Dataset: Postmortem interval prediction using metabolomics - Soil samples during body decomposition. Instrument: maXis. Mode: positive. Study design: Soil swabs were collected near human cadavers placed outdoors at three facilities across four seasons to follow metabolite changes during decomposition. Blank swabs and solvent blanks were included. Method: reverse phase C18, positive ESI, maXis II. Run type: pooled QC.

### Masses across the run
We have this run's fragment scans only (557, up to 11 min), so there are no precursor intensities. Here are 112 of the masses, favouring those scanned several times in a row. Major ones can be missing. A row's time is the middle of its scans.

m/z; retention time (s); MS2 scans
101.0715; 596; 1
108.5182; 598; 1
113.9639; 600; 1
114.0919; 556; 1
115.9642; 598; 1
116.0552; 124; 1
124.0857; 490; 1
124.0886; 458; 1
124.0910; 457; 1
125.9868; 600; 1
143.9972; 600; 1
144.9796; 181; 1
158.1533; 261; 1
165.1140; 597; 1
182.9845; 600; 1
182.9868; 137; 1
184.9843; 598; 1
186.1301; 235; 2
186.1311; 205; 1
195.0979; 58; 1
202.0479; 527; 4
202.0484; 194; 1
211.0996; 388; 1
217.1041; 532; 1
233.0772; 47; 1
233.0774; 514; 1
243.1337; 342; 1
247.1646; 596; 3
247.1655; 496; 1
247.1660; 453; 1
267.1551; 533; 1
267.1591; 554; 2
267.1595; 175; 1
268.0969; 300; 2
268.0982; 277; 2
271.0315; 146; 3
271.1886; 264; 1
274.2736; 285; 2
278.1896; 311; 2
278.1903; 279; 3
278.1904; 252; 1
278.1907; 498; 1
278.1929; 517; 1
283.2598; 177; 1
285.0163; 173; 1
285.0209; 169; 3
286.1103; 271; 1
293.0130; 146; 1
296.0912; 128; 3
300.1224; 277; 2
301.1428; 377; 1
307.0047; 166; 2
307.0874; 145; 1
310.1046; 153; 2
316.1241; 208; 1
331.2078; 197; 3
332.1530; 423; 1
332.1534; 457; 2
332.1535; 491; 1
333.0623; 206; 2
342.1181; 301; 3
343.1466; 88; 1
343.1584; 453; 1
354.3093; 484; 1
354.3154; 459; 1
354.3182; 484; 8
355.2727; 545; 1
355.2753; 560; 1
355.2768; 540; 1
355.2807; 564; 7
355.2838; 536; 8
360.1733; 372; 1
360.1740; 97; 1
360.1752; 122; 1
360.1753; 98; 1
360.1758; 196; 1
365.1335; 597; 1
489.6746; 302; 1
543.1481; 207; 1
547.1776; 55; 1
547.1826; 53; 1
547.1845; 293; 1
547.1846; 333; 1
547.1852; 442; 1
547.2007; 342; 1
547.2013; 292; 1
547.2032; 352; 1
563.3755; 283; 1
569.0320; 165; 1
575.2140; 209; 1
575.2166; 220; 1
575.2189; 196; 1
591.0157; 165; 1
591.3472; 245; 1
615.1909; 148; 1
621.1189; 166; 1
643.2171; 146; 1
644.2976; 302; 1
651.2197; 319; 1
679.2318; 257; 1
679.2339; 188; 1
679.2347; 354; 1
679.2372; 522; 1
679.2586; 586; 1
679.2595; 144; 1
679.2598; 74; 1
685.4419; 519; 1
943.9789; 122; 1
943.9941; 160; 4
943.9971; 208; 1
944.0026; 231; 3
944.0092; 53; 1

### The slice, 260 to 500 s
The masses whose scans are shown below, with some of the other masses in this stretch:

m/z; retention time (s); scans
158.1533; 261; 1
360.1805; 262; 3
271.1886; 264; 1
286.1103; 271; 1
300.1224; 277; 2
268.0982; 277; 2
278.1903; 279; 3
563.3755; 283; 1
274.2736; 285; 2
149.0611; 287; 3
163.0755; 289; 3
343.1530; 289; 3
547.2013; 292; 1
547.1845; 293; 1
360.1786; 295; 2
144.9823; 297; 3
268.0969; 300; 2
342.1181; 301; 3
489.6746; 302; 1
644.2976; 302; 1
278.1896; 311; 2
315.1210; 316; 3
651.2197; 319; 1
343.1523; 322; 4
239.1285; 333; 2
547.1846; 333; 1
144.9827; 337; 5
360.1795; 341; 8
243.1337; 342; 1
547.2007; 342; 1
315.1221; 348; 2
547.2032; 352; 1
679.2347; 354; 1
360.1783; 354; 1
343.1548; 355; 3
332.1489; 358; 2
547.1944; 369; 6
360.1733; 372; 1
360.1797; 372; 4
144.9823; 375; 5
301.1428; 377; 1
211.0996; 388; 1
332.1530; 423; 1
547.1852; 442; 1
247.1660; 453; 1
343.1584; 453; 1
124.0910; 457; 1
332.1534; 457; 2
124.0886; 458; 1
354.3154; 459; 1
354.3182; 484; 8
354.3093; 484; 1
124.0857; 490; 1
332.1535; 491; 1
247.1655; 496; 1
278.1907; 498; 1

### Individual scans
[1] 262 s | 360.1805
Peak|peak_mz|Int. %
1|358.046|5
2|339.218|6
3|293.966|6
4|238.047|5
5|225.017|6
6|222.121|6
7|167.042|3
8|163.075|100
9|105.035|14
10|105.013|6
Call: [M+NH4]+ of C20H22O5; probably Di(propylene glycol) dibenzoate, CC(COCC(C)OC(=O)c1ccccc1)OC(=O)c1ccccc1 or a near isomer. Class: Benzene and substituted derivatives. A better scan would help confirm this.
Structure candidates for C20H22O5 [M+NH4]+, most likely first: 0.46 Di(propylene glycol) dibenzoate, CC(COCC(C)OC(=O)c1ccccc1)OC(=O)c1ccccc1; 0.19 2-(2-benzoyloxypropoxy)propyl benzoate, CC(COC(=O)c1ccccc1)OCC(C)OC(=O)c1ccccc1; 0.09 2-(1-benzoyloxypropan-2-yloxy)propyl benzoate, CC(COC(=O)c1ccccc1)OC(C)COC(=O)c1ccccc1; 0.08 3-(3-benzoyloxypropoxy)propyl benzoate, O=C(OCCCOCCCOC(=O)c1ccccc1)c1ccccc1; 0.18 something else
Annotated peaks: 163.075 C10H11O2+

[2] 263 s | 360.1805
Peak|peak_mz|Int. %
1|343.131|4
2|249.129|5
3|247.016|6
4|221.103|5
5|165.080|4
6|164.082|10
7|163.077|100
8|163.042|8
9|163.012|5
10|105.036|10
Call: Tentatively Di(propylene glycol) dibenzoate, CC(COCC(C)OC(=O)c1ccccc1)OC(=O)c1ccccc1 (C20H22O5, [M+NH4]+). Class: Benzene and substituted derivatives.
Structure candidates for C20H22O5 [M+NH4]+, most likely first: 0.60 Di(propylene glycol) dibenzoate, CC(COCC(C)OC(=O)c1ccccc1)OC(=O)c1ccccc1; 0.14 2-(2-benzoyloxypropoxy)propyl benzoate, CC(COC(=O)c1ccccc1)OCC(C)OC(=O)c1ccccc1; 0.06 2-(1-benzoyloxypropan-2-yloxy)propyl benzoate, CC(COC(=O)c1ccccc1)OC(C)COC(=O)c1ccccc1; 0.04 3-(3-benzoyloxypropoxy)propyl benzoate, O=C(OCCCOCCCOC(=O)c1ccccc1)c1ccccc1; 0.16 something else
Annotated peaks: 249.129 C18H17O+; 163.077 C10H11O2+

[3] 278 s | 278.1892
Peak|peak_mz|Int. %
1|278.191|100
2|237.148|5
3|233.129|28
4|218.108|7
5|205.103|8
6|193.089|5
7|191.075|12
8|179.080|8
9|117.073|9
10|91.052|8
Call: The ion is C20H24N+.

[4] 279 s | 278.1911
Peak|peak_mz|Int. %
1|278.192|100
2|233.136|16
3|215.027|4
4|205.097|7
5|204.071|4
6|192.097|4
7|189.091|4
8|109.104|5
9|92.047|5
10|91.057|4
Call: The ion is C20H24N+. A better scan would help confirm this.

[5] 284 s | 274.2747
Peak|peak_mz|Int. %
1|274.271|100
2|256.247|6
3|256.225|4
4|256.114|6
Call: Tentative composition C16H36NO2+.

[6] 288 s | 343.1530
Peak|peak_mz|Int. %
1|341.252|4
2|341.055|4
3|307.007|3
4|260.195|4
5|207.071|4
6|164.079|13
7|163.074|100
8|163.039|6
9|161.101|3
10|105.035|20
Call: Tentatively Di(propylene glycol) dibenzoate, CC(COCC(C)OC(=O)c1ccccc1)OC(=O)c1ccccc1 (C20H22O5, [M+H]+). A better scan would help confirm this.
Structure candidates for C20H22O5 [M+H]+, most likely first: 0.56 Di(propylene glycol) dibenzoate, CC(COCC(C)OC(=O)c1ccccc1)OC(=O)c1ccccc1; 0.08 2-(2-benzoyloxypropoxy)propyl benzoate, CC(COC(=O)c1ccccc1)OCC(C)OC(=O)c1ccccc1; 0.06 3-(3-benzoyloxypropoxy)propyl benzoate, O=C(OCCCOCCCOC(=O)c1ccccc1)c1ccccc1; 0.30 something else
Annotated peaks: 163.074 C10H11O2+; 163.039 C9H7O3+

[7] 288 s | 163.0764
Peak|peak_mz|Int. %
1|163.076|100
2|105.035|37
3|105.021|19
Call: Ion C10H11O2+, likely [M+H]+ of C10H10O2; structure open. A better scan would help confirm this.
Structure candidates for C10H10O2 [M+H]+, most likely first: 0.28 Benzoylacetone, CC(=O)CC(=O)c1ccccc1; 0.07 Allyl benzoate, C=CCOC(=O)c1ccccc1; 0.05 [6-(2-methoxyethenyl)cyclohexa-2,4-dien-1-ylidene]methanone, COC=CC1C=CC=CC1=C=O; 0.60 something else
Annotated peaks: 163.076 C10H11O2+ (precursor); 105.035 C7H5O+ (C3H6O lost)

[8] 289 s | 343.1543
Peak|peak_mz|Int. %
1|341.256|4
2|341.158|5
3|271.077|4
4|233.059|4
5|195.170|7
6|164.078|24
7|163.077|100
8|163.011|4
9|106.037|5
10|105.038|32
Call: Tentatively Di(propylene glycol) dibenzoate, CC(COCC(C)OC(=O)c1ccccc1)OC(=O)c1ccccc1 (C20H22O5, [M+H]+). A better scan would help confirm this.
Structure candidates for C20H22O5 [M+H]+, most likely first: 0.50 Di(propylene glycol) dibenzoate, CC(COCC(C)OC(=O)c1ccccc1)OC(=O)c1ccccc1; 0.04 2-(2-benzoyloxypropoxy)propyl benzoate, CC(COC(=O)c1ccccc1)OCC(C)OC(=O)c1ccccc1; 0.46 something else
Annotated peaks: 163.077 C10H11O2+

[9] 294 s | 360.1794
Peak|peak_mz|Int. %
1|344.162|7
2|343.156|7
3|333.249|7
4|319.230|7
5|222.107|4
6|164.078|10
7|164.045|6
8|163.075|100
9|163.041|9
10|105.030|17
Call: Tentatively Di(propylene glycol) dibenzoate, CC(COCC(C)OC(=O)c1ccccc1)OC(=O)c1ccccc1 or a related isomer (C20H22O5, [M+NH4]+). A better scan would help confirm this.
Structure candidates for C20H22O5 [M+NH4]+, most likely first: 0.26 Di(propylene glycol) dibenzoate, CC(COCC(C)OC(=O)c1ccccc1)OC(=O)c1ccccc1; 0.09 2-(2-benzoyloxypropoxy)propyl benzoate, CC(COC(=O)c1ccccc1)OCC(C)OC(=O)c1ccccc1; 0.08 2-(1-benzoyloxypropan-2-yloxy)propyl benzoate, CC(COC(=O)c1ccccc1)OC(C)COC(=O)c1ccccc1; 0.06 3-(3-benzoyloxypropoxy)propyl benzoate, O=C(OCCCOCCCOC(=O)c1ccccc1)c1ccccc1; 0.51 something else
Annotated peaks: 343.156 C20H23O5+ (NH3 lost); 163.075 C10H11O2+; 163.041 C9H7O3+

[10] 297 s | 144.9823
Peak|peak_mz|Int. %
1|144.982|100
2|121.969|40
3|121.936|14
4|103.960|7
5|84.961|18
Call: Tentative composition C5H2N2NaS+. A better scan would help confirm this.

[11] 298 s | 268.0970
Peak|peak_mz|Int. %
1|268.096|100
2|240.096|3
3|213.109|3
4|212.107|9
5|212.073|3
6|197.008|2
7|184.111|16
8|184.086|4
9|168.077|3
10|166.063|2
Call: Tentative composition C16H14NO3+.
Annotated peaks: 268.096 C16H14NO3+ (precursor); 212.107 C14H14NO+ (C2O2 lost); 184.111 C13H14N+ (C3O3 lost)

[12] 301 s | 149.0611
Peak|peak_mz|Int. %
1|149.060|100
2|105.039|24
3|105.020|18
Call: Tentative composition C9H9O2+. May be an in-source fragment.

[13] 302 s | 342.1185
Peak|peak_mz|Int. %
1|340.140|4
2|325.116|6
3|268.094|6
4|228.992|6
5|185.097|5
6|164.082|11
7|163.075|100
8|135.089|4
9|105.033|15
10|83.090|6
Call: Formula candidates: C15H20NO8+ 0.19. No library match.

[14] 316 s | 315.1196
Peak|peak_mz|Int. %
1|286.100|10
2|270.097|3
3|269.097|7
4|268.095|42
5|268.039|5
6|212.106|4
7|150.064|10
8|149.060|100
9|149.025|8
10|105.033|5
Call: Tentatively Diethylene glycol dibenzoate, O=C(OCCOCCOC(=O)c1ccccc1)c1ccccc1 (C18H18O5, [M+H]+).
Structure candidates for C18H18O5 [M+H]+, most likely first: 0.62 Diethylene glycol dibenzoate, O=C(OCCOCCOC(=O)c1ccccc1)c1ccccc1; 0.38 something else
Annotated peaks: 149.060 C9H9O2+; 149.025 C8H5O3+; 105.033 C7H5O+

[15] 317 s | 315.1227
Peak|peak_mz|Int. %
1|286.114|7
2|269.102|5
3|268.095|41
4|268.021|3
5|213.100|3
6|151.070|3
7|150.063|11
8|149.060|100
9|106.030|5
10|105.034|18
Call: [M+H]+ of C18H18O5, probably Diethylene glycol dibenzoate, O=C(OCCOCCOC(=O)c1ccccc1)c1ccccc1. A better scan would help confirm this.
Structure candidates for C18H18O5 [M+H]+, most likely first: 0.83 Diethylene glycol dibenzoate, O=C(OCCOCCOC(=O)c1ccccc1)c1ccccc1; 0.17 something else
Annotated peaks: 149.060 C9H9O2+; 105.034 C7H5O+ benzoyl

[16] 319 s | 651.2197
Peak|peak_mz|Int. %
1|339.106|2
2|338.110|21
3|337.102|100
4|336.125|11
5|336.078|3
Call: The ion is C36H36NaO10+. A better scan would help confirm this.

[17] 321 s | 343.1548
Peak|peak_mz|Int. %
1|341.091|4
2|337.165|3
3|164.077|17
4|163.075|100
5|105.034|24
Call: Tentatively Di(propylene glycol) dibenzoate, CC(COCC(C)OC(=O)c1ccccc1)OC(=O)c1ccccc1 (C20H22O5, [M+H]+). Class: Benzene and substituted derivatives.
Structure candidates for C20H22O5 [M+H]+, most likely first: 0.61 Di(propylene glycol) dibenzoate, CC(COCC(C)OC(=O)c1ccccc1)OC(=O)c1ccccc1; 0.11 2-(2-benzoyloxypropoxy)propyl benzoate, CC(COC(=O)c1ccccc1)OCC(C)OC(=O)c1ccccc1; 0.10 3-(3-benzoyloxypropoxy)propyl benzoate, O=C(OCCCOCCCOC(=O)c1ccccc1)c1ccccc1; 0.09 2-(1-benzoyloxypropan-2-yloxy)propyl benzoate, CC(COC(=O)c1ccccc1)OC(C)COC(=O)c1ccccc1; 0.09 something else
Annotated peaks: 163.075 C10H11O2+; 105.034 C7H5O+

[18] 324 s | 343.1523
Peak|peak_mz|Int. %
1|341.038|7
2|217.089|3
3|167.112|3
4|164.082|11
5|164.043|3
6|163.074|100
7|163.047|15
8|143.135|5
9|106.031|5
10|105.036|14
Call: [M+H]+ of C20H22O5; probably Di(propylene glycol) dibenzoate, CC(COCC(C)OC(=O)c1ccccc1)OC(=O)c1ccccc1 or a near isomer. Class: Benzene and substituted derivatives. A better scan would help confirm this.
Structure candidates for C20H22O5 [M+H]+, most likely first: 0.39 Di(propylene glycol) dibenzoate, CC(COCC(C)OC(=O)c1ccccc1)OC(=O)c1ccccc1; 0.09 2-(2-benzoyloxypropoxy)propyl benzoate, CC(COC(=O)c1ccccc1)OCC(C)OC(=O)c1ccccc1; 0.08 3-(3-benzoyloxypropoxy)propyl benzoate, O=C(OCCCOCCCOC(=O)c1ccccc1)c1ccccc1; 0.07 2-(1-benzoyloxypropan-2-yloxy)propyl benzoate, CC(COC(=O)c1ccccc1)OC(C)COC(=O)c1ccccc1; 0.37 something else
Annotated peaks: 163.074 C10H11O2+

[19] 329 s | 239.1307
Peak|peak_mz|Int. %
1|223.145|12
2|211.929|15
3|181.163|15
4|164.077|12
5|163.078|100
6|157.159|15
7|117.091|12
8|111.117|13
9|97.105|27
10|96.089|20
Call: Low-mass fragments fit 111.117 C8H15+. Formula candidates: C10H23O4S+ 0.17. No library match.

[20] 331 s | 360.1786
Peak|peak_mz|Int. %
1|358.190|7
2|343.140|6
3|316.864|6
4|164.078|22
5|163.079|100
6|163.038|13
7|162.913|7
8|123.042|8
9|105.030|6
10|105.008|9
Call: The ion is C20H26NO5+. A better scan would help confirm this. Much of the strong signal is not assigned to this ion.

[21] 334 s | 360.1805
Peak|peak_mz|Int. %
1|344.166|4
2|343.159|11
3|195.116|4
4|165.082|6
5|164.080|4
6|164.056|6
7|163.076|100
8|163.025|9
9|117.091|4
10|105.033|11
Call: Tentatively Di(propylene glycol) dibenzoate, CC(COCC(C)OC(=O)c1ccccc1)OC(=O)c1ccccc1 or a related isomer (C20H22O5, [M+NH4]+).
Structure candidates for C20H22O5 [M+NH4]+, most likely first: 0.14 Di(propylene glycol) dibenzoate, CC(COCC(C)OC(=O)c1ccccc1)OC(=O)c1ccccc1; 0.10 2-(2-benzoyloxypropoxy)propyl benzoate, CC(COC(=O)c1ccccc1)OCC(C)OC(=O)c1ccccc1; 0.08 2-(1-benzoyloxypropan-2-yloxy)propyl benzoate, CC(COC(=O)c1ccccc1)OC(C)COC(=O)c1ccccc1; 0.07 3-(3-benzoyloxypropoxy)propyl benzoate, O=C(OCCCOCCCOC(=O)c1ccccc1)c1ccccc1; 0.61 something else
Annotated peaks: 164.056 C5H10NO5+; 163.076 C10H11O2+; 117.091 C6H13O2+; 105.033 C7H5O+

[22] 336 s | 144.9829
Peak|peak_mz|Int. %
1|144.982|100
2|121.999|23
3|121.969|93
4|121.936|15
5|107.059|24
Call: Tentative composition C5H2N2NaS+. Much of the strong signal is not assigned to this ion.

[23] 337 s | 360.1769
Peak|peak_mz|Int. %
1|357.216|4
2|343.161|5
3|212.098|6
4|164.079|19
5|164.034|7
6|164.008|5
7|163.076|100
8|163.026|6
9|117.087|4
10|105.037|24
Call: Tentatively Di(propylene glycol) dibenzoate, CC(COCC(C)OC(=O)c1ccccc1)OC(=O)c1ccccc1 or a related isomer (C20H22O5, [M+NH4]+). A better scan would help confirm this.
Structure candidates for C20H22O5 [M+NH4]+, most likely first: 0.26 Di(propylene glycol) dibenzoate, CC(COCC(C)OC(=O)c1ccccc1)OC(=O)c1ccccc1; 0.09 2-(2-benzoyloxypropoxy)propyl benzoate, CC(COC(=O)c1ccccc1)OCC(C)OC(=O)c1ccccc1; 0.08 2-(1-benzoyloxypropan-2-yloxy)propyl benzoate, CC(COC(=O)c1ccccc1)OC(C)COC(=O)c1ccccc1; 0.06 3-(3-benzoyloxypropoxy)propyl benzoate, O=C(OCCCOCCCOC(=O)c1ccccc1)c1ccccc1; 0.51 something else
Annotated peaks: 164.034 C8H6NO3+; 163.076 C10H11O2+

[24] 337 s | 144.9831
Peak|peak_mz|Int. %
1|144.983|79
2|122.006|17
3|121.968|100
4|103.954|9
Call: Tentative composition C5H2N2NaS+. Much of the strong signal is not assigned to this ion.

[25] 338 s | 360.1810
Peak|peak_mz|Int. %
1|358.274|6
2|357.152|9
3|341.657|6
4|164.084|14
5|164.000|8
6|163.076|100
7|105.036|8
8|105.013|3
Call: Tentatively Di(propylene glycol) dibenzoate, CC(COCC(C)OC(=O)c1ccccc1)OC(=O)c1ccccc1 or a related isomer (C20H22O5, [M+NH4]+). A better scan would help confirm this.
Structure candidates for C20H22O5 [M+NH4]+, most likely first: 0.26 Di(propylene glycol) dibenzoate, CC(COCC(C)OC(=O)c1ccccc1)OC(=O)c1ccccc1; 0.09 2-(2-benzoyloxypropoxy)propyl benzoate, CC(COC(=O)c1ccccc1)OCC(C)OC(=O)c1ccccc1; 0.08 2-(1-benzoyloxypropan-2-yloxy)propyl benzoate, CC(COC(=O)c1ccccc1)OC(C)COC(=O)c1ccccc1; 0.06 3-(3-benzoyloxypropoxy)propyl benzoate, O=C(OCCCOCCCOC(=O)c1ccccc1)c1ccccc1; 0.51 something else
Annotated peaks: 163.076 C10H11O2+

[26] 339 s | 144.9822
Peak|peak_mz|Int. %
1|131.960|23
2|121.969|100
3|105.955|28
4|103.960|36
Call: Likely inorganic or metal-containing ion.

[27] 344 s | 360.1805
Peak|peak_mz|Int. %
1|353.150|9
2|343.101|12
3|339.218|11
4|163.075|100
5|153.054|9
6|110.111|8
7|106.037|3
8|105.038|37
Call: Tentative composition C20H26NO5+.
Structure candidates for C20H22O5 [M+NH4]+, most likely first: 0.29 Di(propylene glycol) dibenzoate, CC(COCC(C)OC(=O)c1ccccc1)OC(=O)c1ccccc1; 0.19 2-(2-benzoyloxypropoxy)propyl benzoate, CC(COC(=O)c1ccccc1)OCC(C)OC(=O)c1ccccc1; 0.06 2-(1-benzoyloxypropan-2-yloxy)propyl benzoate, CC(COC(=O)c1ccccc1)OC(C)COC(=O)c1ccccc1; 0.04 3-(3-benzoyloxypropoxy)propyl benzoate, O=C(OCCCOCCCOC(=O)c1ccccc1)c1ccccc1; 0.42 something else
Annotated peaks: 163.075 C10H11O2+; 153.054 C8H9O3+

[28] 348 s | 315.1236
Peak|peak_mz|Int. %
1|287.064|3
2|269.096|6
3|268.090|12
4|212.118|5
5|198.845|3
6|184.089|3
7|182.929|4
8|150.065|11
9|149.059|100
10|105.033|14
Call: [M+H]+ of C18H18O5, probably Diethylene glycol dibenzoate, O=C(OCCOCCOC(=O)c1ccccc1)c1ccccc1.
Structure candidates for C18H18O5 [M+H]+, most likely first: 0.86 Diethylene glycol dibenzoate, O=C(OCCOCCOC(=O)c1ccccc1)c1ccccc1; 0.14 something else
Annotated peaks: 149.059 C9H9O2+; 105.033 C7H5O+ benzoyl

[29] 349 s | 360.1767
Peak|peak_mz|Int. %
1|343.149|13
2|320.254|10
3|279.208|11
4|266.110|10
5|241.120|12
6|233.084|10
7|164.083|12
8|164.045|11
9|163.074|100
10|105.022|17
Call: [M+NH4]+ of C20H22O5; probably Di(propylene glycol) dibenzoate, CC(COCC(C)OC(=O)c1ccccc1)OC(=O)c1ccccc1 or a near isomer. Class: Benzene and substituted derivatives. A better scan would help confirm this.
Structure candidates for C20H22O5 [M+NH4]+, most likely first: 0.46 Di(propylene glycol) dibenzoate, CC(COCC(C)OC(=O)c1ccccc1)OC(=O)c1ccccc1; 0.19 2-(2-benzoyloxypropoxy)propyl benzoate, CC(COC(=O)c1ccccc1)OCC(C)OC(=O)c1ccccc1; 0.09 2-(1-benzoyloxypropan-2-yloxy)propyl benzoate, CC(COC(=O)c1ccccc1)OC(C)COC(=O)c1ccccc1; 0.08 3-(3-benzoyloxypropoxy)propyl benzoate, O=C(OCCCOCCCOC(=O)c1ccccc1)c1ccccc1; 0.18 something else
Annotated peaks: 241.120 C16H17O2+; 163.074 C10H11O2+

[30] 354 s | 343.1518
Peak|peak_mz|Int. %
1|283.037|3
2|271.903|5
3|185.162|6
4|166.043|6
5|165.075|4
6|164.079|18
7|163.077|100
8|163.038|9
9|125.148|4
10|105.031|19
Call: [M+H]+ of C20H22O5; probably Di(propylene glycol) dibenzoate, CC(COCC(C)OC(=O)c1ccccc1)OC(=O)c1ccccc1 or a near isomer. Class: Benzene and substituted derivatives. A better scan would help confirm this.
Structure candidates for C20H22O5 [M+H]+, most likely first: 0.39 Di(propylene glycol) dibenzoate, CC(COCC(C)OC(=O)c1ccccc1)OC(=O)c1ccccc1; 0.09 2-(2-benzoyloxypropoxy)propyl benzoate, CC(COC(=O)c1ccccc1)OCC(C)OC(=O)c1ccccc1; 0.08 3-(3-benzoyloxypropoxy)propyl benzoate, O=C(OCCCOCCCOC(=O)c1ccccc1)c1ccccc1; 0.07 2-(1-benzoyloxypropan-2-yloxy)propyl benzoate, CC(COC(=O)c1ccccc1)OC(C)COC(=O)c1ccccc1; 0.37 something else
Annotated peaks: 165.075 C6H13O5+; 163.077 C10H11O2+; 163.038 C9H7O3+

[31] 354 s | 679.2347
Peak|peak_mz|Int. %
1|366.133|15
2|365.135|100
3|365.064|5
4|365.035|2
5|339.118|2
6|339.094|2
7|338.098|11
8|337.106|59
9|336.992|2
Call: Formula candidates: C29H43O18+ 0.08. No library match.

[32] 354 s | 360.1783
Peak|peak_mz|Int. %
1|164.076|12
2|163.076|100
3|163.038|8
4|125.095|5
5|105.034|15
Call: Tentatively Di(propylene glycol) dibenzoate, CC(COCC(C)OC(=O)c1ccccc1)OC(=O)c1ccccc1 (C20H22O5, [M+NH4]+). Class: Benzene and substituted derivatives.
Structure candidates for C20H22O5 [M+NH4]+, most likely first: 0.62 Di(propylene glycol) dibenzoate, CC(COCC(C)OC(=O)c1ccccc1)OC(=O)c1ccccc1; 0.14 2-(2-benzoyloxypropoxy)propyl benzoate, CC(COC(=O)c1ccccc1)OCC(C)OC(=O)c1ccccc1; 0.06 2-(1-benzoyloxypropan-2-yloxy)propyl benzoate, CC(COC(=O)c1ccccc1)OC(C)COC(=O)c1ccccc1; 0.04 3-(3-benzoyloxypropoxy)propyl benzoate, O=C(OCCCOCCCOC(=O)c1ccccc1)c1ccccc1; 0.14 something else
Annotated peaks: 163.076 C10H11O2+; 163.038 C9H7O3+; 125.095 C8H13O+; 105.034 C7H5O+

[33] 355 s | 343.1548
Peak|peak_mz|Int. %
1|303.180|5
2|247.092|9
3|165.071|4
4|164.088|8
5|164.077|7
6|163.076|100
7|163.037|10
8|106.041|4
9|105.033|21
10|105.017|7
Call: Tentatively Di(propylene glycol) dibenzoate, CC(COCC(C)OC(=O)c1ccccc1)OC(=O)c1ccccc1 (C20H22O5, [M+H]+). Class: Benzene and substituted derivatives. A better scan would help confirm this.
Structure candidates for C20H22O5 [M+H]+, most likely first: 0.57 Di(propylene glycol) dibenzoate, CC(COCC(C)OC(=O)c1ccccc1)OC(=O)c1ccccc1; 0.10 2-(2-benzoyloxypropoxy)propyl benzoate, CC(COC(=O)c1ccccc1)OCC(C)OC(=O)c1ccccc1; 0.09 3-(3-benzoyloxypropoxy)propyl benzoate, O=C(OCCCOCCCOC(=O)c1ccccc1)c1ccccc1; 0.08 2-(1-benzoyloxypropan-2-yloxy)propyl benzoate, CC(COC(=O)c1ccccc1)OC(C)COC(=O)c1ccccc1; 0.16 something else
Annotated peaks: 165.071 C13H9+; 163.076 C10H11O2+; 163.037 C9H7O3+; 105.033 C7H5O+; 105.017 C3H5O4+

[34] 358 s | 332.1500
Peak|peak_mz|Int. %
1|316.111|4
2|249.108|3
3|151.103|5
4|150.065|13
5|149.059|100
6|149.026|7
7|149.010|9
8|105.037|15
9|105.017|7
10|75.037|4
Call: Ion C18H22NO5+, likely [M+NH4]+ of C18H18O5; structure open.
Structure candidates for C18H18O5 [M+NH4]+, most likely first: 0.38 Diethylene glycol dibenzoate, O=C(OCCOCCOC(=O)c1ccccc1)c1ccccc1; 0.62 something else
Annotated peaks: 149.059 C9H9O2+; 105.017 C3H5O4+

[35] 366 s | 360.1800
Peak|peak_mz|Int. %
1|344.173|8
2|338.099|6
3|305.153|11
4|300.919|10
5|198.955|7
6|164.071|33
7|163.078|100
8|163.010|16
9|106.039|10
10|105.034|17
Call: Tentative composition C20H26NO5+. A better scan would help confirm this. Much of the strong signal is not assigned to this ion.

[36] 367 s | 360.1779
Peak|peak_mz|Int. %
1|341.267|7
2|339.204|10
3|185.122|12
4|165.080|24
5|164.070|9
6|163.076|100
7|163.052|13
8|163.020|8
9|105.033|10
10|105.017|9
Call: [M+NH4]+ of C20H22O5; probably Di(propylene glycol) dibenzoate, CC(COCC(C)OC(=O)c1ccccc1)OC(=O)c1ccccc1 or a near isomer. Class: Benzene and substituted derivatives. A better scan would help confirm this.
Structure candidates for C20H22O5 [M+NH4]+, most likely first: 0.46 Di(propylene glycol) dibenzoate, CC(COCC(C)OC(=O)c1ccccc1)OC(=O)c1ccccc1; 0.19 2-(2-benzoyloxypropoxy)propyl benzoate, CC(COC(=O)c1ccccc1)OCC(C)OC(=O)c1ccccc1; 0.09 2-(1-benzoyloxypropan-2-yloxy)propyl benzoate, CC(COC(=O)c1ccccc1)OC(C)COC(=O)c1ccccc1; 0.08 3-(3-benzoyloxypropoxy)propyl benzoate, O=C(OCCCOCCCOC(=O)c1ccccc1)c1ccccc1; 0.18 something else
Annotated peaks: 164.070 C9H10NO2+; 163.076 C10H11O2+; 163.052 C13H7+; 105.033 C7H5O+; 105.017 C3H5O4+

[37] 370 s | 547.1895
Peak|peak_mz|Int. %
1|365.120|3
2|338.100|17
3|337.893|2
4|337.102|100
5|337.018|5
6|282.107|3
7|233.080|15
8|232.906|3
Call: Formula candidates: C26H31N2O11+ 0.16. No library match.

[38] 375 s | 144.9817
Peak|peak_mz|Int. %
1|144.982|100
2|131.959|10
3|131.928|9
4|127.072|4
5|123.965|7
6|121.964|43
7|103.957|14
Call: Likely inorganic or metal-containing ion.

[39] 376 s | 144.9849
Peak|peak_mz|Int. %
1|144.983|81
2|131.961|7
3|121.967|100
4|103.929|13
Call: Likely inorganic or metal-containing ion. A better scan would help confirm this.

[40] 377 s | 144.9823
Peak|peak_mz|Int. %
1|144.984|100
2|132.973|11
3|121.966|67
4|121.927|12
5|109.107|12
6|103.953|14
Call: Tentative composition C5H2N2NaS+. A better scan would help confirm this.

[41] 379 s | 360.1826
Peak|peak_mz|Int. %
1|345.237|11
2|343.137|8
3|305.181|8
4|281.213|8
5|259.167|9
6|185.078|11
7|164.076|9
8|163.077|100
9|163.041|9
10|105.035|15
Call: Ion C20H26NO5+, likely [M+NH4]+ of C20H22O5; structure open. Class: Benzene and substituted derivatives. A better scan would help confirm this.
Structure candidates for C20H22O5 [M+NH4]+, most likely first: 0.27 Di(propylene glycol) dibenzoate, CC(COCC(C)OC(=O)c1ccccc1)OC(=O)c1ccccc1; 0.11 2-(2-benzoyloxypropoxy)propyl benzoate, CC(COC(=O)c1ccccc1)OCC(C)OC(=O)c1ccccc1; 0.07 3-(3-benzoyloxypropoxy)propyl benzoate, O=C(OCCCOCCCOC(=O)c1ccccc1)c1ccccc1; 0.06 2-(1-benzoyloxypropan-2-yloxy)propyl benzoate, CC(COC(=O)c1ccccc1)OC(C)COC(=O)c1ccccc1; 0.49 something else
Annotated peaks: 259.167 C17H23O2+; 163.077 C10H11O2+; 105.035 C7H5O+

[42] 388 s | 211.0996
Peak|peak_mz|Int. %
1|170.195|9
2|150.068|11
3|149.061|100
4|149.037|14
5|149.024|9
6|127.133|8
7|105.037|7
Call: Formula candidates: C8H19O4S+ 0.09. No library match.

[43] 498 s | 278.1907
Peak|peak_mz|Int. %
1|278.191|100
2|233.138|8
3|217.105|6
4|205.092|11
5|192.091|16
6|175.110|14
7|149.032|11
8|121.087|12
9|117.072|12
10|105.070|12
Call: Tentative composition C20H24N+.

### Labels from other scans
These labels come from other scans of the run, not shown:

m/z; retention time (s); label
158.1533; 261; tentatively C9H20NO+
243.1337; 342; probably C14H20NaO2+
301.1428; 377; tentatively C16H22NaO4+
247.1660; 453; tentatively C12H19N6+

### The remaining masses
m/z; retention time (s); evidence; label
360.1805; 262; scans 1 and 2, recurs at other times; likely Di(propylene glycol) dibenzoate or an isomer, C20H22O5 [M+NH4]+, usually a lab contaminant (perhaps background, or a peak's tail)
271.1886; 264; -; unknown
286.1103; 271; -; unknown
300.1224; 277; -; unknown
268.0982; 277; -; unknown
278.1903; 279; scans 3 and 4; probably C20H24N+
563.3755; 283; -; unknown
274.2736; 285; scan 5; tentatively C16H36NO2+
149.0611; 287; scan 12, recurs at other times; tentatively C9H9O2+ (perhaps background, or a peak's tail)
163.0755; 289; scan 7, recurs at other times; probably C10H10O2 [M+H]+ (perhaps background, or a peak's tail)
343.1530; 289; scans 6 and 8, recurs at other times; tentatively Di(propylene glycol) dibenzoate, C20H22O5 [M+H]+, usually a lab contaminant (perhaps background, or a peak's tail)
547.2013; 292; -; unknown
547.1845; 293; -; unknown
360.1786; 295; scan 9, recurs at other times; tentatively Di(propylene glycol) dibenzoate or an isomer, C20H22O5 [M+NH4]+, usually a lab contaminant (perhaps background, or a peak's tail)
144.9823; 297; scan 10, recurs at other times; tentatively C5H2N2NaS+ (perhaps background, or a peak's tail)
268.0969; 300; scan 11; tentatively C16H14NO3+
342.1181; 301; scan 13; unknown
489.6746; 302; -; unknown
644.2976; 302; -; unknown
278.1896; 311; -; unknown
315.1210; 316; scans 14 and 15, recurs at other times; likely Diethylene glycol dibenzoate, C18H18O5 [M+H]+, usually a lab contaminant (perhaps background, or a peak's tail)
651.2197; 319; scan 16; probably C36H36NaO10+
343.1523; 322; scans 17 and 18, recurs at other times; likely Di(propylene glycol) dibenzoate or an isomer, C20H22O5 [M+H]+, usually a lab contaminant (perhaps background, or a peak's tail)
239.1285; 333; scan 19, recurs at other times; unknown (perhaps background, or a peak's tail)
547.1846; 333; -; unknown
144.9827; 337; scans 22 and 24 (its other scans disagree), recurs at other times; tentatively C5H2N2NaS+ (the spectrum may be mixed) (perhaps background, or a peak's tail)
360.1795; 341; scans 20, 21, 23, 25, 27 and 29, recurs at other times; likely Di(propylene glycol) dibenzoate or an isomer, C20H22O5 [M+NH4]+, usually a lab contaminant (perhaps background, or a peak's tail)
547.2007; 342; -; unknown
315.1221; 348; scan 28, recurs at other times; likely Diethylene glycol dibenzoate, C18H18O5 [M+H]+, usually a lab contaminant (perhaps background, or a peak's tail)
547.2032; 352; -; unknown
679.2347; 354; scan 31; unknown
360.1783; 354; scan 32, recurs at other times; tentatively Di(propylene glycol) dibenzoate, C20H22O5 [M+NH4]+, usually a lab contaminant (perhaps background, or a peak's tail)
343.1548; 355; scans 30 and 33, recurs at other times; likely Di(propylene glycol) dibenzoate or an isomer, C20H22O5 [M+H]+, usually a lab contaminant (perhaps background, or a peak's tail)
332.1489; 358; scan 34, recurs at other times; probably C18H18O5 [M+NH4]+ (perhaps background, or a peak's tail)
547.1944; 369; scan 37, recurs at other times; unknown (perhaps background, or a peak's tail)
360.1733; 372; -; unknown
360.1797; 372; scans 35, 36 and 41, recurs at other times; likely Di(propylene glycol) dibenzoate or an isomer, C20H22O5 [M+NH4]+, usually a lab contaminant (perhaps background, or a peak's tail)
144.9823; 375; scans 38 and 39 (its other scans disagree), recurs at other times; probably an inorganic or metal-containing ion (perhaps background, or a peak's tail)
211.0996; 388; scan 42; unknown
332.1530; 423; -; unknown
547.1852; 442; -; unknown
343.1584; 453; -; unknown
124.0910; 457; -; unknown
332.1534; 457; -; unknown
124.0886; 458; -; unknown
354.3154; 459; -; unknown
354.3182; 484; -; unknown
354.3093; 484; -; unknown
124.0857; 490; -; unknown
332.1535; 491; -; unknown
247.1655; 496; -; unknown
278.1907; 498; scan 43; tentatively C20H24N+